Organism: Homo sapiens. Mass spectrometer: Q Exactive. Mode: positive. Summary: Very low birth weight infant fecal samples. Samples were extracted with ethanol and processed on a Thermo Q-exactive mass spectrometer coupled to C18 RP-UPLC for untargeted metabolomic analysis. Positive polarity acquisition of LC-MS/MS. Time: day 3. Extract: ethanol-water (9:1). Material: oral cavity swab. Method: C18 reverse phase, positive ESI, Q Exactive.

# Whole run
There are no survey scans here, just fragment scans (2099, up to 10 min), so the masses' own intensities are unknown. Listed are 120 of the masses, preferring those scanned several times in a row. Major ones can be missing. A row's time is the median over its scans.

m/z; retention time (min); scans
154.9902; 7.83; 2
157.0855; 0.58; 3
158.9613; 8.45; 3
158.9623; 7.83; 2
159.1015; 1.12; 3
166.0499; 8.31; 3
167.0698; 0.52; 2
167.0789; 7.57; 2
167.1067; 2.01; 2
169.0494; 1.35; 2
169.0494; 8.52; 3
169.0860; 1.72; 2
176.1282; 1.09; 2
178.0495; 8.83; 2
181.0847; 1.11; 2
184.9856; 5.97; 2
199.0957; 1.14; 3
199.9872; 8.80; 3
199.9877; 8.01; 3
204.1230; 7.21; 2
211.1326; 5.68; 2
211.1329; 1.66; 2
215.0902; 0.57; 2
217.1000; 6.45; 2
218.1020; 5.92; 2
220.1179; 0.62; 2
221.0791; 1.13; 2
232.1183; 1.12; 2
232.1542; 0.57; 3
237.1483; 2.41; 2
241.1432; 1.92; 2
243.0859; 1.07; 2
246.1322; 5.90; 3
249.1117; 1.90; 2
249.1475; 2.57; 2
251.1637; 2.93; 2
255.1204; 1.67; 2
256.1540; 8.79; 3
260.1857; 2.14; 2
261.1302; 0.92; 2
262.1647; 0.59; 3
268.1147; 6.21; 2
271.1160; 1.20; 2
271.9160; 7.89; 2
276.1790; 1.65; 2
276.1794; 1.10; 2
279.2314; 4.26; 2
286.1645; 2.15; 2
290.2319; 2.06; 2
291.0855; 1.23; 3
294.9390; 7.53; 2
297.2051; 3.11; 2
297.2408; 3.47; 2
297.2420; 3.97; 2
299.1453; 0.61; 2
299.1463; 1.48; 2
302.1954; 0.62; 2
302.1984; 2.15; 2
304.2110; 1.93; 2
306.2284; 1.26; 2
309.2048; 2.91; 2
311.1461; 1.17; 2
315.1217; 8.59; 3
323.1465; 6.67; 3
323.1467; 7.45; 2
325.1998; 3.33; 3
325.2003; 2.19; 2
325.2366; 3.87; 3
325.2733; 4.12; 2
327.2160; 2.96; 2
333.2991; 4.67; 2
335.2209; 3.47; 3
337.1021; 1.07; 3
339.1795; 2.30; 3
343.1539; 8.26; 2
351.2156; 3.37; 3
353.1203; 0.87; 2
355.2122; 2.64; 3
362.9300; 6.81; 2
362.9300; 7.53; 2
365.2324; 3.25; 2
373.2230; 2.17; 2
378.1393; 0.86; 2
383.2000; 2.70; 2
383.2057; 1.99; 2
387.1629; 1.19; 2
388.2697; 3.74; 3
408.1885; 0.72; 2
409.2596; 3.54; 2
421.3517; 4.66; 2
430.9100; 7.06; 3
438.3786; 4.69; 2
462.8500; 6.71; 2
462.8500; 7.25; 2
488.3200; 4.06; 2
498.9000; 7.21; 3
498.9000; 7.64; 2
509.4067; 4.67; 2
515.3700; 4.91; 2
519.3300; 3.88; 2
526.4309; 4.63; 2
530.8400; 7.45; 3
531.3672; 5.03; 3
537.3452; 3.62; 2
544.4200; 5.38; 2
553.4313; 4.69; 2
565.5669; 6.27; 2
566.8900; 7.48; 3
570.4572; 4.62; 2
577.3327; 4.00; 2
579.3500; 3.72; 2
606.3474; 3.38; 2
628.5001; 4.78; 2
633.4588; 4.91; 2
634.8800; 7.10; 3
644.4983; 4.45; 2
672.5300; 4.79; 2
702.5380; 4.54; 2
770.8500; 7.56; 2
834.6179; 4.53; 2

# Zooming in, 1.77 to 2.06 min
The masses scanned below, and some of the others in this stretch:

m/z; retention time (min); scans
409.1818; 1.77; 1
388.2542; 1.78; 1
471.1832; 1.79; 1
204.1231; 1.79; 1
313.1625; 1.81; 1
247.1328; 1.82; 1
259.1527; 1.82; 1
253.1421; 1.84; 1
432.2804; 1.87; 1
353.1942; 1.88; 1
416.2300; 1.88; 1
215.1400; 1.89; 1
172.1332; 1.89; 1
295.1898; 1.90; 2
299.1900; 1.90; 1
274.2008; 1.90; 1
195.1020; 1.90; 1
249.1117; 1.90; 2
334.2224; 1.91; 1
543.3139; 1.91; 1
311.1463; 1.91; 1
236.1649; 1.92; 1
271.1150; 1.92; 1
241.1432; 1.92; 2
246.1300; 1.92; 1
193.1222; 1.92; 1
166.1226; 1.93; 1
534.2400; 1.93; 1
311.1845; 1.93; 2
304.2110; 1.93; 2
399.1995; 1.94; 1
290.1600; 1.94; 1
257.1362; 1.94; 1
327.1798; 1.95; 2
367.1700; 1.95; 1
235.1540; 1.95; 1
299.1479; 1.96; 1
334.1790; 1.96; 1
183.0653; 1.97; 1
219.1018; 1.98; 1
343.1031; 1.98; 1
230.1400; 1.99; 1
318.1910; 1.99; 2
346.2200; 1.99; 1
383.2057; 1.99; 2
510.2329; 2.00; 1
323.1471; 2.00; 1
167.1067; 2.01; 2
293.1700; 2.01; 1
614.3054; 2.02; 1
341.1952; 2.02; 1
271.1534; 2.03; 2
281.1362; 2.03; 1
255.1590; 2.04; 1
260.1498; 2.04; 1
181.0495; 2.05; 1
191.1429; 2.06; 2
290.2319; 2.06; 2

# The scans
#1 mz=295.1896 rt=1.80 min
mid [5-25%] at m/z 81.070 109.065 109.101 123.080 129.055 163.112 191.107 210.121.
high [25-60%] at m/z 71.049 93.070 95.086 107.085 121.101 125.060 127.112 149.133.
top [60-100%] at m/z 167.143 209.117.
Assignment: Ion C17H27O4+, likely [M+H]+ of C17H26O4; structure open.
Peak assignments: 71.049 C4H7O+ | 81.070 C6H9+ | 93.070 C7H9+ | 95.086 C7H11+ | 107.085 C8H11+ | 109.065 C7H9O+ | 109.101 C8H13+ | 125.060 C7H9O2+ | 127.112 C8H15O+ | 129.055 C6H9O3+ | 149.133 C11H17+ | 163.112 C11H15O+ | 167.143 C11H19O+ | 191.107 C12H15O2+ | 209.117 C12H17O3+ (C5H10O lost)

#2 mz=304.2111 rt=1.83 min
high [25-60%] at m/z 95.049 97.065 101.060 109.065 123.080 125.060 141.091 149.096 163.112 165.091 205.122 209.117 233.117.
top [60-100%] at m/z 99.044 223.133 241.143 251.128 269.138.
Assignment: Tentative composition C15H30NO5+. This ion alone may not settle the call.
Peak assignments: 95.049 C6H7O+ | 97.065 C6H9O+ | 99.044 C5H7O2+ | 101.060 C5H9O2+ | 109.065 C7H9O+ | 125.060 C7H9O2+ | 141.091 C8H13O2+ | 163.112 C11H15O+ | 165.091 C10H13O2+ | 205.122 C13H17O2+ | 209.117 C12H17O3+ | 223.133 C13H19O3+ | 241.143 C13H21O4+

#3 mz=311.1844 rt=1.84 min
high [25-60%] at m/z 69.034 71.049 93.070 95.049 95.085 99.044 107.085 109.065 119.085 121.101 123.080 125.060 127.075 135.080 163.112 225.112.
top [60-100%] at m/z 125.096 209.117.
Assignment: Tentative composition C15H28NaO5+. This ion alone may not settle the call.
Peak assignments: 69.034 C4H5O+ | 71.049 C4H7O+ | 93.070 C7H9+ | 95.049 C6H7O+ | 95.085 C7H11+ | 99.044 C5H7O2+ | 107.085 C8H11+ | 109.065 C7H9O+ | 119.085 C9H11+ | 125.060 C7H9O2+ | 127.075 C7H11O2+ | 163.112 C11H15O+ | 209.117 C12H17O3+

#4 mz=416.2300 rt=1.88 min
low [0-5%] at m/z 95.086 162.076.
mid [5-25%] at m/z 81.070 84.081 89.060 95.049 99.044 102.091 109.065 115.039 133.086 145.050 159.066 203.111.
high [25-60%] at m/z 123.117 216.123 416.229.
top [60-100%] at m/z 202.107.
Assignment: Ion C20H34NO8+, likely [M+H]+ of C20H33NO8; structure open.
Peak assignments: 81.070 C6H9+ | 84.081 C5H10N+ | 89.060 C4H9O2+ | 95.049 C6H7O+ | 95.086 C7H11+ | 99.044 C5H7O2+ | 102.091 C5H12NO+ | 109.065 C7H9O+ | 115.039 C5H7O3+ | 123.117 C9H15+ | 145.050 C6H9O4+ | 159.066 C7H11O4+ | 162.076 C6H12NO4+ | 202.107 C9H16NO4+ | 216.123 C10H18NO4+ | 416.229 C20H34NO8+ (precursor)
Chance of each structure for C20H33NO8 [M+H]+: COC(=O)CCC(=O)OC1CC(C)(C)N(CCOC(=O)CCC(=O)O)C(C)(C)C1 (in silico) (0.21) | none of these (0.79)

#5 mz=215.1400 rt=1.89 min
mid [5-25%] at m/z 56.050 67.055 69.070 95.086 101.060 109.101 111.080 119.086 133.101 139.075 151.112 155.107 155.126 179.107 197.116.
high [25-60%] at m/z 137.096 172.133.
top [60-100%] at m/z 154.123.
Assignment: Tentatively Dethiobiotin, CC1NC(=O)NC1CCCCCC(=O)O (C10H18N2O3, [M+H]+). This scan alone may not settle the call.
Peak assignments: 56.050 C3H6N+ | 67.055 C5H7+ | 69.070 C5H9+ | 95.086 C7H11+ | 101.060 C5H9O2+ | 109.101 C8H13+ | 111.080 C7H11O+ | 119.086 C9H11+ | 139.075 C8H11O2+ (C2H8N2O lost) | 154.123 C9H16NO+ (CH3NO2 lost) | 155.107 C9H15O2+ (CH4N2O lost) | 172.133 C9H18NO2+ (HNCO lost)
Chance of each structure for C10H18N2O3 [M+H]+: Dethiobiotin, CC1NC(=O)NC1CCCCCC(=O)O (0.63) | none of these (0.37)

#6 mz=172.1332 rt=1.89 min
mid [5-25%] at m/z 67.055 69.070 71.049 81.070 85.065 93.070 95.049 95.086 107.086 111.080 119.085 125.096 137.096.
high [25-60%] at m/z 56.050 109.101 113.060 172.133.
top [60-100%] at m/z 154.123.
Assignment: The ion is C9H18NO2+.
Peak assignments: 56.050 C3H6N+ | 67.055 C5H7+ | 69.070 C5H9+ | 71.049 C4H7O+ | 81.070 C6H9+ (C3H9NO2 lost) | 85.065 C5H9O+ (C4H9NO lost) | 93.070 C7H9+ | 95.049 C6H7O+ | 95.086 C7H11+ (C2H7NO2 lost) | 107.086 C8H11+ | 109.101 C8H13+ (CH5NO2 lost) | 111.080 C7H11O+ (C2H7NO lost) | 113.060 C6H9O2+ (C3H9N lost) | 119.085 C9H11+ (2 H2O + NH3 lost) | 154.123 C9H16NO+ (H2O lost) | 172.133 C9H18NO2+ (precursor)

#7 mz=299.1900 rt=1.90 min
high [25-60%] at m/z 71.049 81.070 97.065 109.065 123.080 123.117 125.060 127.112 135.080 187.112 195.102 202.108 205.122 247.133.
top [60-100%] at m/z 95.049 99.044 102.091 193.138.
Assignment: Fragments with one fitting formula: 123.117 C9H15+, 81.070 C6H9+. No confident formula. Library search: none.

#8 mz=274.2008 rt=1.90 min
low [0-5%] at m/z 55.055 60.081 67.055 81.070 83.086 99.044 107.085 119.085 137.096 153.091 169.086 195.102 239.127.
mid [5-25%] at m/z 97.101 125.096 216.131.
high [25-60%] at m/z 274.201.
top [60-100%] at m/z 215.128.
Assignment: Ion C14H28NO4+, likely [M]+ of C14H28NO4; structure open. Likely class: Organonitrogen compounds.
Peak assignments: 97.101 C7H13+ | 215.128 C11H19O4+ (C3H9N lost) | 274.201 C14H28NO4+ (precursor)
Chance of each structure for C14H28NO4 [M]+: 2-(8-carboxyoctanoyloxy)ethyl-trimethylazanium, C[N+](C)(C)CCOC(=O)CCCCCCCC(=O)O (in silico) (0.21) | none of these (0.79)

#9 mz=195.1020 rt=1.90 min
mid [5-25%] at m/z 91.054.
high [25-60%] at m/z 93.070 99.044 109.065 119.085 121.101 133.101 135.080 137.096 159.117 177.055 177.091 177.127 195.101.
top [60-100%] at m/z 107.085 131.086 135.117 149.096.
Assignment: The ion is C11H15O3+.
Peak assignments: 91.054 C7H7+ | 93.070 C7H9+ | 99.044 C5H7O2+ (C6H8O lost) | 107.085 C8H11+ (C3H4O3 lost) | 109.065 C7H9O+ (C4H6O2 lost) | 119.085 C9H11+ (C2H4O3 lost) | 131.086 C10H11+ (CH2O2 + H2O lost) | 177.091 C11H13O2+ (H2O lost) | 195.101 C11H15O3+ (precursor)

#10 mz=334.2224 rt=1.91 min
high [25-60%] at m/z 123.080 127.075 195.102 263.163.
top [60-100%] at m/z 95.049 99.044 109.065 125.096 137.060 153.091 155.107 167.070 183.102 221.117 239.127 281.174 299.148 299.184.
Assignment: Ion C16H32NO6+, likely [M+NH4]+ of C16H28O6; structure open. This scan alone may not settle the call.
Peak assignments: 95.049 C6H7O+ | 99.044 C5H7O2+ | 109.065 C7H9O+ | 127.075 C7H11O2+ | 137.060 C8H9O2+ | 155.107 C9H15O2+ | 167.070 C9H11O3+ | 183.102 C10H15O3+ | 221.117 C13H17O3+ | 239.127 C13H19O4+ | 263.163 C16H23O3+ | 281.174 C16H25O4+ (2 H2O + NH3 lost) | 299.184 C16H27O5+ (H2O + NH3 lost)

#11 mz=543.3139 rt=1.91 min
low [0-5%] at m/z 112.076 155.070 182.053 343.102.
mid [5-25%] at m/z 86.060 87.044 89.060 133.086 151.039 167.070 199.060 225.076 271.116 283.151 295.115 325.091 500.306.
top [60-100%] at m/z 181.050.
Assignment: Precursor loses HNCO to 500.306. Fragments with one fitting formula: 89.060 C4H9O2+, 87.044 C4H7O2+, 86.060 C4H8NO+. No confident formula. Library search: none.

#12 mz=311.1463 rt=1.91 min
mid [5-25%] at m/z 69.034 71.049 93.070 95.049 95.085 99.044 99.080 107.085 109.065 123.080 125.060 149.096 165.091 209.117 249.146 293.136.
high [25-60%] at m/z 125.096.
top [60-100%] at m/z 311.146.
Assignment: Ion C14H24NaO6+, likely [M+Na]+ of C14H24O6; structure open.
Peak assignments: 69.034 C4H5O+ | 71.049 C4H7O+ | 93.070 C7H9+ | 95.049 C6H7O+ | 95.085 C7H11+ | 99.044 C5H7O2+ | 99.080 C6H11O+ | 107.085 C8H11+ | 109.065 C7H9O+ | 125.060 C7H9O2+ | 165.091 C10H13O2+ | 209.117 C12H17O3+ | 249.146 C13H22NaO3+ (CH2O3 lost) | 293.136 C14H22NaO5+ (H2O lost) | 311.146 C14H24NaO6+ (precursor)

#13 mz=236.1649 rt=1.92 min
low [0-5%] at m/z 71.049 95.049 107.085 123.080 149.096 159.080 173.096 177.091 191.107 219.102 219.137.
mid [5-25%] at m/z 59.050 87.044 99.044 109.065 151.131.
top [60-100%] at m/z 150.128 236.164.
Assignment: The ion is C14H22NO2+.
Peak assignments: 59.050 C3H7O+ | 71.049 C4H7O+ | 87.044 C4H7O2+ | 95.049 C6H7O+ | 99.044 C5H7O2+ | 107.085 C8H11+ | 109.065 C7H9O+ | 150.128 C10H16N+ (C4H6O2 lost) | 159.080 C11H11O+ | 173.096 C12H13O+ | 177.091 C11H13O2+ (C3H9N lost) | 191.107 C12H15O2+ (C2H7N lost) | 219.137 C14H19O2+ (NH3 lost) | 236.164 C14H22NO2+ (precursor)

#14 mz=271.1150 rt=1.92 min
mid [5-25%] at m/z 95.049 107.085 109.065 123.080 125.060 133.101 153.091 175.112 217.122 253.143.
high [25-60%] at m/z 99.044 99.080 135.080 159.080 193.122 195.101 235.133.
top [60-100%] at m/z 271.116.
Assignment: Tentative composition C13H19O6+. This scan alone may not settle the call.
Peak assignments: 95.049 C6H7O+ | 99.044 C5H7O2+ | 99.080 C6H11O+ | 107.085 C8H11+ | 109.065 C7H9O+ | 125.060 C7H9O2+ | 159.080 C11H11O+ | 175.112 C12H15O+ (CH4O5 lost) | 193.122 C12H17O2+ (CH2O4 lost) | 195.101 C11H15O3+ (C2H4O3 lost) | 271.116 C13H19O6+ (precursor)

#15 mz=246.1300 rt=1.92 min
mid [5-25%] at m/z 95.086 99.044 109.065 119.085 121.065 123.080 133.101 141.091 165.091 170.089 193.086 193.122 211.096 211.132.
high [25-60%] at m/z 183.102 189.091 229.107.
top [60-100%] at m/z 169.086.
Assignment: Fragments with one fitting formula: 119.085 C9H11+, 95.086 C7H11+. No confident formula. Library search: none.

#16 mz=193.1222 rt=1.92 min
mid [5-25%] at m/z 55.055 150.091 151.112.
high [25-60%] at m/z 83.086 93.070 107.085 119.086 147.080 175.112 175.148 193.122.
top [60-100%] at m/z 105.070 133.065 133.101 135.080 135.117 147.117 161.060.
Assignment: The ion is C12H17O2+.
Peak assignments: 55.055 C4H7+ | 83.086 C6H11+ | 93.070 C7H9+ | 105.070 C8H9+ (C4H8O2 lost) | 107.085 C8H11+ (C4H6O2 lost) | 119.086 C9H11+ (C3H6O2 lost) | 133.065 C9H9O+ (C3H8O lost) | 135.117 C10H15+ (C2H2O2 lost) | 147.080 C10H11O+ (C2H6O lost) | 147.117 C11H15+ (CH2O2 lost) | 151.112 C10H15O+ (C2H2O lost) | 175.112 C12H15O+ (H2O lost) | 193.122 C12H17O2+ (precursor)

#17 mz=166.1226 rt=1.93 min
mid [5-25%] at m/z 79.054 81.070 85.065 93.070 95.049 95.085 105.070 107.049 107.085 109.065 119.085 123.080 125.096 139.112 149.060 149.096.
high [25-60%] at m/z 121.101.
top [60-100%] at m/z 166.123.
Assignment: The ion is C10H16NO+.
Peak assignments: 79.054 C6H7+ (C4H9NO lost) | 81.070 C6H9+ (C4H7NO lost) | 85.065 C5H9O+ (C5H7N lost) | 93.070 C7H9+ (C3H7NO lost) | 95.049 C6H7O+ (C4H9N lost) | 95.085 C7H11+ (C3H5NO lost) | 105.070 C8H9+ (C2H7NO lost) | 107.049 C7H7O+ (C3H9N lost) | 107.085 C8H11+ (C2H5NO lost) | 109.065 C7H9O+ (C3H7N lost) | 119.085 C9H11+ (CH5NO lost) | 139.112 C9H15O+ (HCN lost) | 166.123 C10H16NO+ (precursor)

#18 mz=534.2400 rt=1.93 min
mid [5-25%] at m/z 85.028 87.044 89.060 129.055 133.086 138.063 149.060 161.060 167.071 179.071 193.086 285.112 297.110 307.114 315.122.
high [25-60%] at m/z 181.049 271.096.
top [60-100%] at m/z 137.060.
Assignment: Fragments with one fitting formula: 89.060 C4H9O2+, 87.044 C4H7O2+, 85.028 C4H5O2+. No confident formula. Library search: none.

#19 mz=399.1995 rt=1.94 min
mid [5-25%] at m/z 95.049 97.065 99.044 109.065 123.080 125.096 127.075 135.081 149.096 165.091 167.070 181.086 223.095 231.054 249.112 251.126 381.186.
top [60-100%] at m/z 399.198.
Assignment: Tentative composition C20H31O8+. The call may need more than this one scan.
Peak assignments: 95.049 C6H7O+ | 97.065 C6H9O+ | 99.044 C5H7O2+ | 109.065 C7H9O+ | 127.075 C7H11O2+ | 165.091 C10H13O2+ | 167.070 C9H11O3+ | 181.086 C10H13O3+ | 223.095 C12H15O4+ | 249.112 C14H17O4+ | 251.126 C14H19O4+ | 399.198 C20H31O8+ (precursor)

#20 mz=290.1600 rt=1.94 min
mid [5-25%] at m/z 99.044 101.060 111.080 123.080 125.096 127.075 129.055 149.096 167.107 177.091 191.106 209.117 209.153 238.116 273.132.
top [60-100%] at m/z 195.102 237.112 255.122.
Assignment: Ion C13H24NO6+, likely [M+NH4]+ of C13H20O6; structure open.
Peak assignments: 99.044 C5H7O2+ | 101.060 C5H9O2+ | 111.080 C7H11O+ | 127.075 C7H11O2+ | 129.055 C6H9O3+ | 167.107 C10H15O2+ | 177.091 C11H13O2+ | 191.106 C12H15O2+ | 195.102 C11H15O3+ | 209.117 C12H17O3+ | 237.112 C13H17O4+ (2 H2O + NH3 lost) | 255.122 C13H19O5+ (H2O + NH3 lost) | 273.132 C13H21O6+ (NH3 lost)

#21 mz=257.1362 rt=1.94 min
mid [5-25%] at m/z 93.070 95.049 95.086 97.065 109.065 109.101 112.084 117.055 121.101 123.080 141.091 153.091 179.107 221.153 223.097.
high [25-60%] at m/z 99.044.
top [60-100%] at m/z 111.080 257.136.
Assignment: Tentative formulas, best first: C13H21O5+ 0.75. The first would be C13H20O5 as [M+H]+. If C13H21O5+: peaks explained: 223.097 C12H15O4+, 179.107 C11H15O2+, 141.091 C8H13O2+, 117.055 C5H9O3+, 111.080 C7H11O+, 109.101 C8H13+, 109.065 C7H9O+, 99.044 C5H7O2+, 97.065 C6H9O+, 95.086 C7H11+, 95.049 C6H7O+, 93.070 C7H9+. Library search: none.

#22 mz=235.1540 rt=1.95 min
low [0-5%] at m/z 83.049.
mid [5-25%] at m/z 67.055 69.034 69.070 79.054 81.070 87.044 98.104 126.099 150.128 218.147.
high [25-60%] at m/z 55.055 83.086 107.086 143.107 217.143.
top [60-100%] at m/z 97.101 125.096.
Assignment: A weak lead: MG 8:0;O, C11H22O5, [M+H]+.
Peak assignments: 55.055 C4H7+ | 67.055 C5H7+ | 69.034 C4H5O+ | 69.070 C5H9+ | 79.054 C6H7+ | 81.070 C6H9+ | 83.049 C5H7O+ | 83.086 C6H11+ | 87.044 C4H7O2+ | 97.101 C7H13+ | 107.086 C8H11+ | 143.107 C8H15O2+ (C3H8O3 lost) | 217.143 C11H21O4+ (H2O lost)

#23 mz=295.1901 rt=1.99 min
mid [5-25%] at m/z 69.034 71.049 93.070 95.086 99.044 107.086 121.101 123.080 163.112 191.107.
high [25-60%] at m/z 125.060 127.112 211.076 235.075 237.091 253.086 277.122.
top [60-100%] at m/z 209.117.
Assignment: Tentative composition C17H27O4+.
Peak assignments: 69.034 C4H5O+ | 71.049 C4H7O+ | 93.070 C7H9+ | 95.086 C7H11+ | 99.044 C5H7O2+ | 107.086 C8H11+ | 125.060 C7H9O2+ | 127.112 C8H15O+ | 163.112 C11H15O+ | 191.107 C12H15O2+ | 209.117 C12H17O3+ (C5H10O lost)

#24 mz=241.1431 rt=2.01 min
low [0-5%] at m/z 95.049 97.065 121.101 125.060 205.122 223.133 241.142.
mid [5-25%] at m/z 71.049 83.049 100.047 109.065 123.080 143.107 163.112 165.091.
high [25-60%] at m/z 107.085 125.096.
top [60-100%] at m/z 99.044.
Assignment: Ion C13H21O4+, likely [M+H]+ of C13H20O4; structure open.
Peak assignments: 71.049 C4H7O+ | 83.049 C5H7O+ | 95.049 C6H7O+ | 97.065 C6H9O+ | 99.044 C5H7O2+ | 107.085 C8H11+ | 109.065 C7H9O+ | 125.060 C7H9O2+ | 143.107 C8H15O2+ (C5H6O2 lost) | 163.112 C11H15O+ (C2H6O3 lost) | 165.091 C10H13O2+ (C3H8O2 lost) | 223.133 C13H19O3+ (H2O lost) | 241.142 C13H21O4+ (precursor)
Chance of each structure for C13H20O4 [M+H]+: 6,6-dimethylundecane-2,5,7,10-tetrone, CC(=O)CCC(=O)C(C)(C)C(=O)CCC(C)=O (in silico) (0.13) | tridecane-2,5,9,12-tetrone, CC(=O)CCC(=O)CCCC(=O)CCC(C)=O (0.08) | CC12CCC3(OO1)C(C)(C)CCC(=O)C3(C)O2 (0.03) | none of these (0.76)

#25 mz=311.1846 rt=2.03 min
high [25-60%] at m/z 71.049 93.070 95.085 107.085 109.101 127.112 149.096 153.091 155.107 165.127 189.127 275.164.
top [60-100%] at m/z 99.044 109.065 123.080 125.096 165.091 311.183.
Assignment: Tentative composition C17H27O5+.
Peak assignments: 71.049 C4H7O+ | 93.070 C7H9+ | 95.085 C7H11+ | 99.044 C5H7O2+ | 107.085 C8H11+ | 109.065 C7H9O+ | 109.101 C8H13+ | 127.112 C8H15O+ | 155.107 C9H15O2+ | 165.091 C10H13O2+ | 165.127 C11H17O+ | 189.127 C13H17O+ | 275.164 C17H23O3+ (2 H2O lost) | 311.183 C17H27O5+ (precursor)

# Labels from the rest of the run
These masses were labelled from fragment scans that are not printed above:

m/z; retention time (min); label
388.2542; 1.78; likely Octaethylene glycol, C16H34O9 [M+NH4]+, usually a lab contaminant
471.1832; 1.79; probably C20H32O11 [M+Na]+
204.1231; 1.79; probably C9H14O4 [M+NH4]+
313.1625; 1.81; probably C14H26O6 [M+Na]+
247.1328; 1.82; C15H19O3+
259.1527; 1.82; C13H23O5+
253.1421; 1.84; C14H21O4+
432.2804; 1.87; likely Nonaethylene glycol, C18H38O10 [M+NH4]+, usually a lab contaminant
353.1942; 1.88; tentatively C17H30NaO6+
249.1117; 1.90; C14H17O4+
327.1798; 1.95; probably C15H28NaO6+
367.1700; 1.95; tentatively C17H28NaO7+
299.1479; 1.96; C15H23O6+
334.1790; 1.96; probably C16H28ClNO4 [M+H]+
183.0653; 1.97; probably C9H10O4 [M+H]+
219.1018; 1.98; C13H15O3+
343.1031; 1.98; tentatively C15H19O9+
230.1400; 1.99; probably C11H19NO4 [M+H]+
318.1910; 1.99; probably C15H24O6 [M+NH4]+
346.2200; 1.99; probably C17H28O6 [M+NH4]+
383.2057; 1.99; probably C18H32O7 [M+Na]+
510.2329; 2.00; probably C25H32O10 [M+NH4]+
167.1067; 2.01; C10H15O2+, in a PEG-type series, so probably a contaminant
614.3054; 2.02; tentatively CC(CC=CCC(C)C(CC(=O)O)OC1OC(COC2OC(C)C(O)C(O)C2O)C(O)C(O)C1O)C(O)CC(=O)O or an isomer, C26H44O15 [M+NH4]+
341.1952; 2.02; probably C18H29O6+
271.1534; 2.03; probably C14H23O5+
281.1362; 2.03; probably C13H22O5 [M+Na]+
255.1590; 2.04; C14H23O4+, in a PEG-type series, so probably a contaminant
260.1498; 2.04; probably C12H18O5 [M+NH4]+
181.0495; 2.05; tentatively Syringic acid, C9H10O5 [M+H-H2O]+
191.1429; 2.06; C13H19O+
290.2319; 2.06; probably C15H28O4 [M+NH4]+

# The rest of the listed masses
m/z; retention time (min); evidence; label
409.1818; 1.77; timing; probably [M+K]+ of the molecule that gives 388.2542 (likely Octaethylene glycol), usually a lab contaminant
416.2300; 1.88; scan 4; probably C20H33NO8 [M+H]+
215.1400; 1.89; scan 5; tentatively Dethiobiotin, C10H18N2O3 [M+H]+
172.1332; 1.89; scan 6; C9H18NO2+
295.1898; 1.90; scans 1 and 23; probably C17H26O4 [M+H]+
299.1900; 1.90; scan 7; unassigned
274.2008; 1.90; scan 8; probably C14H28NO4 [M]+
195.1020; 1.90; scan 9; C11H15O3+
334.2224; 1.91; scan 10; probably C16H28O6 [M+NH4]+
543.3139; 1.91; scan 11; unassigned
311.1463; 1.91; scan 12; probably C14H24O6 [M+Na]+
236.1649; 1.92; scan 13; C14H22NO2+
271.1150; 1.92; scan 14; tentatively C13H19O6+
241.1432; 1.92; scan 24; probably C13H20O4 [M+H]+
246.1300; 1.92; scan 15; unassigned
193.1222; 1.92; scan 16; C12H17O2+
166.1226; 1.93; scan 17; C10H16NO+
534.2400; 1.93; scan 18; unassigned
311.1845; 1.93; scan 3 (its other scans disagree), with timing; tentatively C15H28NaO5+, though it may just be [M+H-H2O]+ of the molecule that gives 346.2200 (C17H28O6)
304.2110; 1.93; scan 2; tentatively C15H30NO5+
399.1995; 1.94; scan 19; tentatively C20H31O8+
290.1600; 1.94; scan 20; probably C13H20O6 [M+NH4]+
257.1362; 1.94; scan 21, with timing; probably [M+Na]+ of the molecule that gives 235.1540 (tentatively MG 8:0;O)
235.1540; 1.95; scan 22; tentatively MG 8:0;O, C11H22O5 [M+H]+
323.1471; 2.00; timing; probably [M+Na]+ of the molecule that gives 318.1910 (C15H24O6)
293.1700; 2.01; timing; probably [M+H-2H2O]+ of the molecule that gives 346.2200 (C17H28O6)

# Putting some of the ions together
- At 1.78 min, 2 masses probably come from one molecule, likely Octaethylene glycol (C16H34O9), usually a lab contaminant: 388.2542 [M+NH4]+ and 409.1818 [M+K]+.
- At 1.95 min, 2 masses probably come from one molecule, tentatively MG 8:0;O (C11H22O5): 235.1540 [M+H]+ and 257.1362 [M+Na]+.
- At 1.99 min, 2 masses probably come from one molecule, C15H24O6: 318.1910 [M+NH4]+ and 323.1471 [M+Na]+.
- At 1.99 min, 2 masses probably come from one molecule, C17H28O6: 346.2200 [M+NH4]+ and 293.1700 [M+H-2H2O]+.